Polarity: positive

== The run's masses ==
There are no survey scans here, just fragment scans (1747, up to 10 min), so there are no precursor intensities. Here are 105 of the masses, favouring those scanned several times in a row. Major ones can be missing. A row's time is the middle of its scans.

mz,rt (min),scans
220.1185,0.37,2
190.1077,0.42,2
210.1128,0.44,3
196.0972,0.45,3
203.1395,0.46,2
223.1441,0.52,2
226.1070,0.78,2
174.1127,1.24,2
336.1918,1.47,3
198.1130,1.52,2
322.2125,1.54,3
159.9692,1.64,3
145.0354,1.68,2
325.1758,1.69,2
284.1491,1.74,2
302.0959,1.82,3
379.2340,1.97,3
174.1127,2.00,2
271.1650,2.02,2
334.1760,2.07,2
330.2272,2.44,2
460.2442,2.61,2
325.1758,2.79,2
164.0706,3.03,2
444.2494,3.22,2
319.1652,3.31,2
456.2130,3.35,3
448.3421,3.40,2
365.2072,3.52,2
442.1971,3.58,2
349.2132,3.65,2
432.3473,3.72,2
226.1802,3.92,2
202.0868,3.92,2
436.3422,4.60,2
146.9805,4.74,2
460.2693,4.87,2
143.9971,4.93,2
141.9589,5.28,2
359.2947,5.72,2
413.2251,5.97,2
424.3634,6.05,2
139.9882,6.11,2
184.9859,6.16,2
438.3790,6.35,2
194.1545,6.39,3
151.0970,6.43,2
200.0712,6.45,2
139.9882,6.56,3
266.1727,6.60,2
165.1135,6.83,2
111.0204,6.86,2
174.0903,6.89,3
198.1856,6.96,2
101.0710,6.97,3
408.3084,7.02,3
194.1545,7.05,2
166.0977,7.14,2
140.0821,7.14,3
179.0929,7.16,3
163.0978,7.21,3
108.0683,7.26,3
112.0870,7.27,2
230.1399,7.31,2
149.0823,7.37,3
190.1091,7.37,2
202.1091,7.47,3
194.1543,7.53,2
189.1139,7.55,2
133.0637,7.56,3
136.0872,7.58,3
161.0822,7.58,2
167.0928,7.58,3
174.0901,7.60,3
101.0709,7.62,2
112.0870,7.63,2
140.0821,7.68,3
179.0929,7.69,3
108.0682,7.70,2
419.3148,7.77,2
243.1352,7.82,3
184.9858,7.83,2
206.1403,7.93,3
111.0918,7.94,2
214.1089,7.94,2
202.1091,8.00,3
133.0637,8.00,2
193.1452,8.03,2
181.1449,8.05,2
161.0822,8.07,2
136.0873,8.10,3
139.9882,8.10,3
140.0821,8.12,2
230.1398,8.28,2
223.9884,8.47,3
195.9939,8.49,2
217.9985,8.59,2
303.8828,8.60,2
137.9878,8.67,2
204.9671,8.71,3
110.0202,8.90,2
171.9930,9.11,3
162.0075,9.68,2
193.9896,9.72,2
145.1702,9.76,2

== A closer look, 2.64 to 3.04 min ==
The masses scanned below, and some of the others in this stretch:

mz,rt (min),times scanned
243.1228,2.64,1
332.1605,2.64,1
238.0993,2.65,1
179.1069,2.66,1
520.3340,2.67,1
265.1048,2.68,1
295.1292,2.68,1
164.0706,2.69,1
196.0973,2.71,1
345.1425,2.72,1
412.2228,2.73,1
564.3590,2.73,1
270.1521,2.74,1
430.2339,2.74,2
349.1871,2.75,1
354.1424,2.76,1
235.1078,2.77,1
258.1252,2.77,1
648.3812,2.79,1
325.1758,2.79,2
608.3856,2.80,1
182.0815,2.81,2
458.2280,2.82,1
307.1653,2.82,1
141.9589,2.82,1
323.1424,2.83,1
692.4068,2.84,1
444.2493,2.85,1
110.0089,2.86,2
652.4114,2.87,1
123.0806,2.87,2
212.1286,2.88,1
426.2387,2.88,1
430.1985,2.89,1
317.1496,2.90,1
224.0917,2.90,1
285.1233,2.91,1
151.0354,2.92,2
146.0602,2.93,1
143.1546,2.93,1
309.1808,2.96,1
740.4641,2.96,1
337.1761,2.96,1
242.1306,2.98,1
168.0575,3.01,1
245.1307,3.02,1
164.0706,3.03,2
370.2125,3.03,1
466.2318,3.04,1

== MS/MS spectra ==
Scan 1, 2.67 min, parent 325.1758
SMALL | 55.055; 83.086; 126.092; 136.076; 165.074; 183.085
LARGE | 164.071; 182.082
Likely formula C16H24N2O5 ([M+H]+, ion C16H25N2O5+). A better scan would help confirm this. (p = 0.78).
Annotated peaks: m/z 126.092 C7H12NO+; m/z 136.076 C8H10NO+; m/z 164.071 C9H10NO2+; m/z 182.082 C9H12NO3+

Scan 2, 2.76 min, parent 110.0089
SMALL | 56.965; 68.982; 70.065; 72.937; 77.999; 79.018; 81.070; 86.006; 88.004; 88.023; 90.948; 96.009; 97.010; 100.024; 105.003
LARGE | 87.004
Reads as magnesium adduct ion (MgC3H4NO2+). (p = 0.94)

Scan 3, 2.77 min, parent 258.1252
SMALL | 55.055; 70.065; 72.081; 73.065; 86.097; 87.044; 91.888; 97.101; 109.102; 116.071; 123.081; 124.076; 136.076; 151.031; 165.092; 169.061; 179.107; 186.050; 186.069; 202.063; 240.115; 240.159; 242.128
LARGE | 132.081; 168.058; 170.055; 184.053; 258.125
Likely formula C13H20ClNO2 ([M+H]+, ion C13H21ClNO2+). (p = 0.91). Class: Benzene and substituted derivatives.
Possible structures for C13H20ClNO2 [M+H]+ (probability): CC(NC(C)(C)CO)C(O)c1ccc(Cl)cc1: 24%; CC(NC(C)(C)CO)C(O)c1cccc(Cl)c1: 14%; something else: 62%
Annotated peaks: m/z 73.065 C4H9O+; m/z 132.081 C9H10N+; m/z 168.058 C9H11ClN+ loss of C4H10O2; m/z 184.053 C9H11ClNO+ loss of C4H10O; m/z 186.069 C9H13ClNO+ loss of C4H8O; m/z 258.125 C13H21ClNO2+ precursor

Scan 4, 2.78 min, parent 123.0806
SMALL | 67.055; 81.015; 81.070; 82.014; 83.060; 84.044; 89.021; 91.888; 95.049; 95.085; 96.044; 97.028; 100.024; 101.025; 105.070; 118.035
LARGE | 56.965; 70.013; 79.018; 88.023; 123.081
Likely formula C8H10O ([M+H]+, ion C8H11O+).

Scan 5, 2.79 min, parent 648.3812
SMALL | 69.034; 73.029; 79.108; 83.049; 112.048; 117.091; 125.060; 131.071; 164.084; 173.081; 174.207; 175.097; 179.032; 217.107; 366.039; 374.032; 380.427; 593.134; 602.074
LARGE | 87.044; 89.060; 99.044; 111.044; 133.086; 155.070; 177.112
Likely formula C28H54O15 ([M+NH4]+, ion C28H58NO15+). (p = 0.93).
Possible structures for C28H54O15 [M+NH4]+ (probability): OCCOCCOCCOCCOCCOCCOC1COC2C(OCCOCCOCCOCCOCCO)COC12 (in silico): 14%; something else: 86%
Annotated peaks: m/z 69.034 C4H5O+; m/z 73.029 C3H5O2+; m/z 83.049 C5H7O+; m/z 87.044 C4H7O2+; m/z 89.060 C4H9O2+; m/z 99.044 C5H7O2+; m/z 111.044 C6H7O2+; m/z 117.091 C6H13O2+; m/z 125.060 C7H9O2+; m/z 131.071 C6H11O3+; m/z 133.086 C6H13O3+; m/z 155.070 C8H11O3+; m/z 173.081 C8H13O4+; m/z 175.097 C8H15O4+; m/z 177.112 C8H17O4+; m/z 217.107 C10H17O5+

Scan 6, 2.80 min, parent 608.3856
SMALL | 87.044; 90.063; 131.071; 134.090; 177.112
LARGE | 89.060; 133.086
Tentative: HO-PEG13-OH (C26H54O14, [M+NH4]+), OCCOCCOCCOCCOCCOCCOCCOCCOCCOCCOCCOCCOCCO, or a close isomer.
Annotated peaks: m/z 87.044 C4H7O2+; m/z 89.060 C4H9O2+; m/z 133.086 C6H13O3+; m/z 177.112 C8H17O4+

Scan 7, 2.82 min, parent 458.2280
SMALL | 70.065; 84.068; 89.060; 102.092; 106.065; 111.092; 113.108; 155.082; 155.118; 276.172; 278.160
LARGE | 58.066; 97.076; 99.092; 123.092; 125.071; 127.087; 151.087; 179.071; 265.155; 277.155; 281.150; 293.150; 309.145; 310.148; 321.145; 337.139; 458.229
Small ions: 155.118 C8H15N2O+, 155.082 C7H11N2O2+, 151.087 C8H11N2O+, 127.087 C6H11N2O+, 125.071 C6H9N2O+, 123.092 C7H11N2+, 113.108 C6H13N2+, 111.092 C6H11N2+, 106.065 C7H8N+, 102.092 C5H12NO+, 99.092 C5H11N2+, 97.076 C5H9N2+, 89.060 C4H9O2+, 70.065 C4H8N+, 58.066 C3H8N+. Ranked ion formulas (unconfirmed): C24H32N3O6+, score 0.16.

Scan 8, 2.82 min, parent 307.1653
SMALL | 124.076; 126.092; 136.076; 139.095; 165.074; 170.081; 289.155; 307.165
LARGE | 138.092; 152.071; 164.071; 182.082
Ion formula C16H23N2O4+; adduct and structure open. (p = 0.99).
Annotated peaks: m/z 126.092 C7H12NO+; m/z 136.076 C8H10NO+; m/z 138.092 C8H12NO+; m/z 152.071 C8H10NO2+; m/z 164.071 C9H10NO2+; m/z 170.081 C8H12NO3+; m/z 182.082 C9H12NO3+; m/z 307.165 C16H23N2O4+ precursor

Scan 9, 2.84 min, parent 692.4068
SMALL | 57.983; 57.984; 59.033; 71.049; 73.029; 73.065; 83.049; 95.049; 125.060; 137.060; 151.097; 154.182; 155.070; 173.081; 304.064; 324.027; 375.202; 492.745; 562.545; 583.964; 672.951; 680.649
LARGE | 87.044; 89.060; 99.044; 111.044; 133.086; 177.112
Likely formula C30H58O16 ([M+NH4]+, ion C30H62NO16+). (p = 0.94).
Annotated peaks: m/z 71.049 C4H7O+; m/z 73.029 C3H5O2+; m/z 73.065 C4H9O+; m/z 83.049 C5H7O+; m/z 87.044 C4H7O2+; m/z 89.060 C4H9O2+; m/z 95.049 C6H7O+; m/z 99.044 C5H7O2+; m/z 111.044 C6H7O2+; m/z 125.060 C7H9O2+; m/z 133.086 C6H13O3+; m/z 137.060 C8H9O2+; m/z 151.097 C6H15O4+; m/z 155.070 C8H11O3+; m/z 173.081 C8H13O4+; m/z 177.112 C8H17O4+; m/z 375.202 C18H31O8+

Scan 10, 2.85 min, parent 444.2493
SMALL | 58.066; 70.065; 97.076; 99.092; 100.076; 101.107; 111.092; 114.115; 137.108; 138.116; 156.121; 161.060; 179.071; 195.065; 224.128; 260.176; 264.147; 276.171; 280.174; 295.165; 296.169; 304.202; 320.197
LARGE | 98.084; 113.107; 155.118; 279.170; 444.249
Tentatively COc1ccccc1OCC(O)CN1CCN(CC(=O)Nc2c(C)ccc(O)c2C)CC1 or a related isomer (C24H33N3O5, [M+H]+). (p = 0.51).
Annotated peaks: m/z 58.066 C3H8N+; m/z 70.065 C4H8N+; m/z 97.076 C5H9N2+; m/z 99.092 C5H11N2+; m/z 100.076 C5H10NO+; m/z 101.107 C5H13N2+; m/z 111.092 C6H11N2+; m/z 113.107 C6H13N2+; m/z 137.108 C8H13N2+; m/z 155.118 C8H15N2O+; m/z 161.060 C10H9O2+; m/z 179.071 C10H11O3+; m/z 195.065 C10H11O4+; m/z 224.128 C12H18NO3+; m/z 260.176 C15H22N3O+; m/z 276.171 C15H22N3O2+; m/z 279.170 C15H23N2O3+; m/z 295.165 C15H23N2O4+; m/z 304.202 C17H26N3O2+; m/z 320.197 C17H26N3O3+; m/z 444.249 C24H34N3O5+ precursor

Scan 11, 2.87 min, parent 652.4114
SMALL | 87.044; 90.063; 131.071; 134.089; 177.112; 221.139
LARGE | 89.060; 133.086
Formula C28H58O15, ion [M+NH4]+. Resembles HO-PEG14-OH (OCCOCCOCCOCCOCCOCCOCCOCCOCCOCCOCCOCCOCCOCCO) but not peak for peak; possibly an isomer.
Annotated peaks: m/z 87.044 C4H7O2+; m/z 89.060 C4H9O2+; m/z 131.071 C6H11O3+; m/z 133.086 C6H13O3+; m/z 177.112 C8H17O4+; m/z 221.139 C10H21O5+

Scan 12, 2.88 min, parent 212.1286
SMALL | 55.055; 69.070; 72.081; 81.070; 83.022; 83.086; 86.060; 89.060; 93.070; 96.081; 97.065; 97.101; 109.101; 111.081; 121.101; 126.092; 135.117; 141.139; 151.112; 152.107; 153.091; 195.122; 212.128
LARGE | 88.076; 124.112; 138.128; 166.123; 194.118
Likely formula C11H17NO3 ([M+H]+, ion C11H18NO3+). (p = 0.80).
Annotated peaks: m/z 55.055 C4H7+; m/z 69.070 C5H9+; m/z 72.081 C4H10N+; m/z 81.070 C6H9+; m/z 83.086 C6H11+; m/z 86.060 C4H8NO+; m/z 88.076 C4H10NO+; m/z 93.070 C7H9+; m/z 96.081 C6H10N+; m/z 97.065 C6H9O+; m/z 97.101 C7H13+; m/z 109.101 C8H13+; m/z 111.081 C7H11O+; m/z 121.101 C9H13+ loss of C2H5NO3; m/z 124.112 C8H14N+ loss of C3H4O3; m/z 126.092 C7H12NO+ loss of C4H6O2; m/z 135.117 C10H15+ loss of CH3NO3; m/z 138.128 C9H16N+ loss of C2H2O3; m/z 151.112 C10H15O+ loss of CH3NO2; m/z 152.107 C9H14NO+ loss of C2H4O2; m/z 153.091 C9H13O2+ loss of C2H5NO; m/z 166.123 C10H16NO+ loss of CH2O2; m/z 194.118 C11H16NO2+ loss of H2O; m/z 212.128 C11H18NO3+ precursor

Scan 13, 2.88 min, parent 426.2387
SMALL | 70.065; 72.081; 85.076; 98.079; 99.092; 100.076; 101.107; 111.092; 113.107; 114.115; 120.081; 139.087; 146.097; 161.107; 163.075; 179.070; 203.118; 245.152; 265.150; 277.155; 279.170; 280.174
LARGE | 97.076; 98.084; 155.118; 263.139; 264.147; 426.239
Comes out with scan 10, and together they fit one molecule, C24H33N3O5, as [M+H]+ there and [M+H-H2O]+ here. So this ion is probably C24H32N3O4+.
Annotated peaks: m/z 70.065 C4H8N+; m/z 72.081 C4H10N+; m/z 97.076 C5H9N2+; m/z 100.076 C5H10NO+; m/z 101.107 C5H13N2+; m/z 111.092 C6H11N2+; m/z 113.107 C6H13N2+; m/z 120.081 C8H10N+; m/z 146.097 C10H12N+; m/z 155.118 C8H15N2O+; m/z 161.107 C10H13N2+; m/z 163.075 C10H11O2+; m/z 179.070 C10H11O3+; m/z 203.118 C12H15N2O+; m/z 263.139 C14H19N2O3+; m/z 264.147 C14H20N2O3+•; m/z 277.155 C15H21N2O3+; m/z 279.170 C15H23N2O3+; m/z 426.239 C24H32N3O4+ precursor

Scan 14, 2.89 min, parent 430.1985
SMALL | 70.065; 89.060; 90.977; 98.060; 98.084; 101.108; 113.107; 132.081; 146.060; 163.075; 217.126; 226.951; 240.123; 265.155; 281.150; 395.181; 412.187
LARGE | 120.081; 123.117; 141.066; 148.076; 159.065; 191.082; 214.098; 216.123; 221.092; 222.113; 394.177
Precursor loses 2 H2O to 394.177. Small ions: 159.065 C7H11O4+, 141.066 C6H9N2O2+, 132.081 C9H10N+, 123.117 C9H15+, 120.081 C8H10N+, 113.107 C6H13N2+, 101.108 C5H13N2+, 98.060 C5H8NO+, 89.060 C4H9O2+, 70.065 C4H8N+. Commonly read as 120.081 (phenylalanine immonium), though other structures fit. Ranked ion formulas (unconfirmed): C22H28N3O6+, score 0.16.

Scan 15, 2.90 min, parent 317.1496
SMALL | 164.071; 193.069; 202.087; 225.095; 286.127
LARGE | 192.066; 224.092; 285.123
Likely formula C17H20N2O4 ([M+H]+, ion C17H21N2O4+). (p = 1.00).
Possible structures for C17H20N2O4 [M+H]+ (probability): COC(=O)C1=C(C)N=C(C)C(C(=O)OC)C1c1ccccc1N (in silico): 9%; COC(=O)C1=C(C)N=C(C)C(C(=O)OC)C1c1ccc(N)cc1 (in silico): 6%; something else: 85%
Annotated peaks: m/z 192.066 C10H10NO3+; m/z 224.092 C11H14NO4+ loss of C6H7N; m/z 285.123 C16H17N2O3+ loss of CH4O

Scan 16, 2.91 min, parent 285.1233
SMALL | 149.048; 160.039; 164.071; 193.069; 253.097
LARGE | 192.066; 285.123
Ion formula C16H17N2O3+; adduct and structure open. (p = 0.99).
Annotated peaks: m/z 160.039 C9H6NO2+; m/z 164.071 C9H10NO2+; m/z 192.066 C10H10NO3+ loss of C6H7N; m/z 253.097 C15H13N2O2+ loss of CH4O; m/z 285.123 C16H17N2O3+ precursor

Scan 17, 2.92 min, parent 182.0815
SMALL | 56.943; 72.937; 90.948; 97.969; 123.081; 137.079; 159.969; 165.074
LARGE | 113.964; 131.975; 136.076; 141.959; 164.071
Ion formula probably C9H12NO3+. Much of the strong signal is not assigned to this ion.

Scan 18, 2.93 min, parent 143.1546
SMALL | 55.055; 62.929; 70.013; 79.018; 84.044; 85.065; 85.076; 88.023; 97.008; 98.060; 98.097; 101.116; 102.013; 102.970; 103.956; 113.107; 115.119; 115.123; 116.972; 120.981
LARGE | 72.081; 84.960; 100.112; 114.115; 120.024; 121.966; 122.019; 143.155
Likely formula C8H18N2 ([M+H]+, ion C8H19N2+). (p = 0.73).
Annotated peaks: m/z 72.081 C4H10N+ loss of C4H9N; m/z 85.076 C4H9N2+ loss of C4H10; m/z 98.097 C6H12N+ loss of C2H7N; m/z 100.112 C6H14N+ loss of C2H5N; m/z 113.107 C6H13N2+ loss of C2H6; m/z 143.155 C8H19N2+ precursor

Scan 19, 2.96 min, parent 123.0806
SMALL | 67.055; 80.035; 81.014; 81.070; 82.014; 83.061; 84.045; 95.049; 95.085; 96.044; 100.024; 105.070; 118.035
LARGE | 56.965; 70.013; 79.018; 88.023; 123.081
Likely formula C8H10O ([M+H]+, ion C8H11O+). (p = 0.99).
Annotated peaks: m/z 79.018 C5H3O+ loss of C3H8; m/z 81.070 C6H9+ loss of C2H2O; m/z 95.049 C6H7O+ loss of C2H4; m/z 123.081 C8H11O+ precursor

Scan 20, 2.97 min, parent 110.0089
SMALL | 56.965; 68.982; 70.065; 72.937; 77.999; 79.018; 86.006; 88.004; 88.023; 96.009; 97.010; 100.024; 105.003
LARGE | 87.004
Reads as magnesium adduct ion (MgC3H4NO2+). (p = 0.94)

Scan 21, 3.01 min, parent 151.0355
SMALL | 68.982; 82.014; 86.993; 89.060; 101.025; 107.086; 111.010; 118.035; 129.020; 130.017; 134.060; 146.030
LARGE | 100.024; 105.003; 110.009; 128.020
Reads as magnesium adduct ion (MgC5H7N2O2+). (p = 0.79)

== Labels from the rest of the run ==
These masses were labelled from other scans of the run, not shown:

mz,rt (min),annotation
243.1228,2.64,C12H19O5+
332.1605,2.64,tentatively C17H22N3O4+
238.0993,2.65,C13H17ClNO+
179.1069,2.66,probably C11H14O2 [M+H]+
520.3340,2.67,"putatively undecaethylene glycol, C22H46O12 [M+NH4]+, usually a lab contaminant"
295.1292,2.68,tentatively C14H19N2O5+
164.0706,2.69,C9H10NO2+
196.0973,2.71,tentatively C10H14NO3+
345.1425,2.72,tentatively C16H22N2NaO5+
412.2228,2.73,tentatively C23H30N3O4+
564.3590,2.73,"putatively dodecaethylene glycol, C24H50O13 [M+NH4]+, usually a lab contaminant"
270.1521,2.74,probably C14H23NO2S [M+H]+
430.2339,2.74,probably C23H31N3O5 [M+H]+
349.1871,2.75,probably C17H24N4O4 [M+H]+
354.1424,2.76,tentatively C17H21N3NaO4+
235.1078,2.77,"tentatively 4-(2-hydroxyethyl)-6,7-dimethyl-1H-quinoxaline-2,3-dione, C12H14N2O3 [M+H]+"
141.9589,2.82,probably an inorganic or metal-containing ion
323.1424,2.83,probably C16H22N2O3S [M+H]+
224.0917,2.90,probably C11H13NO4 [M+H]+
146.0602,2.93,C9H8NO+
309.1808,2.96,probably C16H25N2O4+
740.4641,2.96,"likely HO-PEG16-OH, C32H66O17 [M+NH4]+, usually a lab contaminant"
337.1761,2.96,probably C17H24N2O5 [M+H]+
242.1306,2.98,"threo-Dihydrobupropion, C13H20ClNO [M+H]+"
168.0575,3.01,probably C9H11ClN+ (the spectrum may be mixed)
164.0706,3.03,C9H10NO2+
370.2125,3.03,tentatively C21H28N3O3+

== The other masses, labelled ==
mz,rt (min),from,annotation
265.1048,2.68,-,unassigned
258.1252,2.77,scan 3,probably C13H20ClNO2 [M+H]+
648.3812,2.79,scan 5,probably C28H54O15 [M+NH4]+
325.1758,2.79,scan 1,probably C16H24N2O5 [M+H]+
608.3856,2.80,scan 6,"tentatively HO-PEG13-OH or an isomer, C26H54O14 [M+NH4]+, usually a lab contaminant"
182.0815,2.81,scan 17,tentatively C9H12NO3+ (the spectrum may be mixed)
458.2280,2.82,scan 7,unassigned
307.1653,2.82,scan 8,C16H23N2O4+
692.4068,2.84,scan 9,probably C30H58O16 [M+NH4]+
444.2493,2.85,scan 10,"tentatively COc1ccccc1OCC(O)CN1CCN(CC(=O)Nc2c(C)ccc(O)c2C)CC1 or an isomer, C24H33N3O5 [M+H]+"
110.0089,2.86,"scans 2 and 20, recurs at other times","probably a magnesium adduct ion (perhaps background, or a peak's tail)"
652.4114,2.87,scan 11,"tentatively HO-PEG14-OH or an isomer, C28H58O15 [M+NH4]+, usually a lab contaminant"
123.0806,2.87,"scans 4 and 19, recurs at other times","probably C8H10O [M+H]+ (perhaps background, or a peak's tail)"
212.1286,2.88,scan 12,probably C11H17NO3 [M+H]+
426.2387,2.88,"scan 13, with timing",probably [M+H-H2O]+ of the molecule that gives 444.2493 (C24H33N3O5)
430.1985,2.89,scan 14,unassigned
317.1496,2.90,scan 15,probably C17H20N2O4 [M+H]+
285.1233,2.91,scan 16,C16H17N2O3+
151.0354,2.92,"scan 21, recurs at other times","probably a magnesium adduct ion (perhaps background, or a peak's tail)"
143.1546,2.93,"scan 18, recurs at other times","probably C8H18N2 [M+H]+ (perhaps background, or a peak's tail)"
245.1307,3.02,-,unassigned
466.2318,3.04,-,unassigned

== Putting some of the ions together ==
- At 2.85 min, 2 masses probably come from one molecule, tentatively COc1ccccc1OCC(O)CN1CCN(CC(=O)Nc2c(C)ccc(O)c2C)CC1 or an isomer (C24H33N3O5): 444.2493 [M+H]+ and 426.2387 [M+H-H2O]+.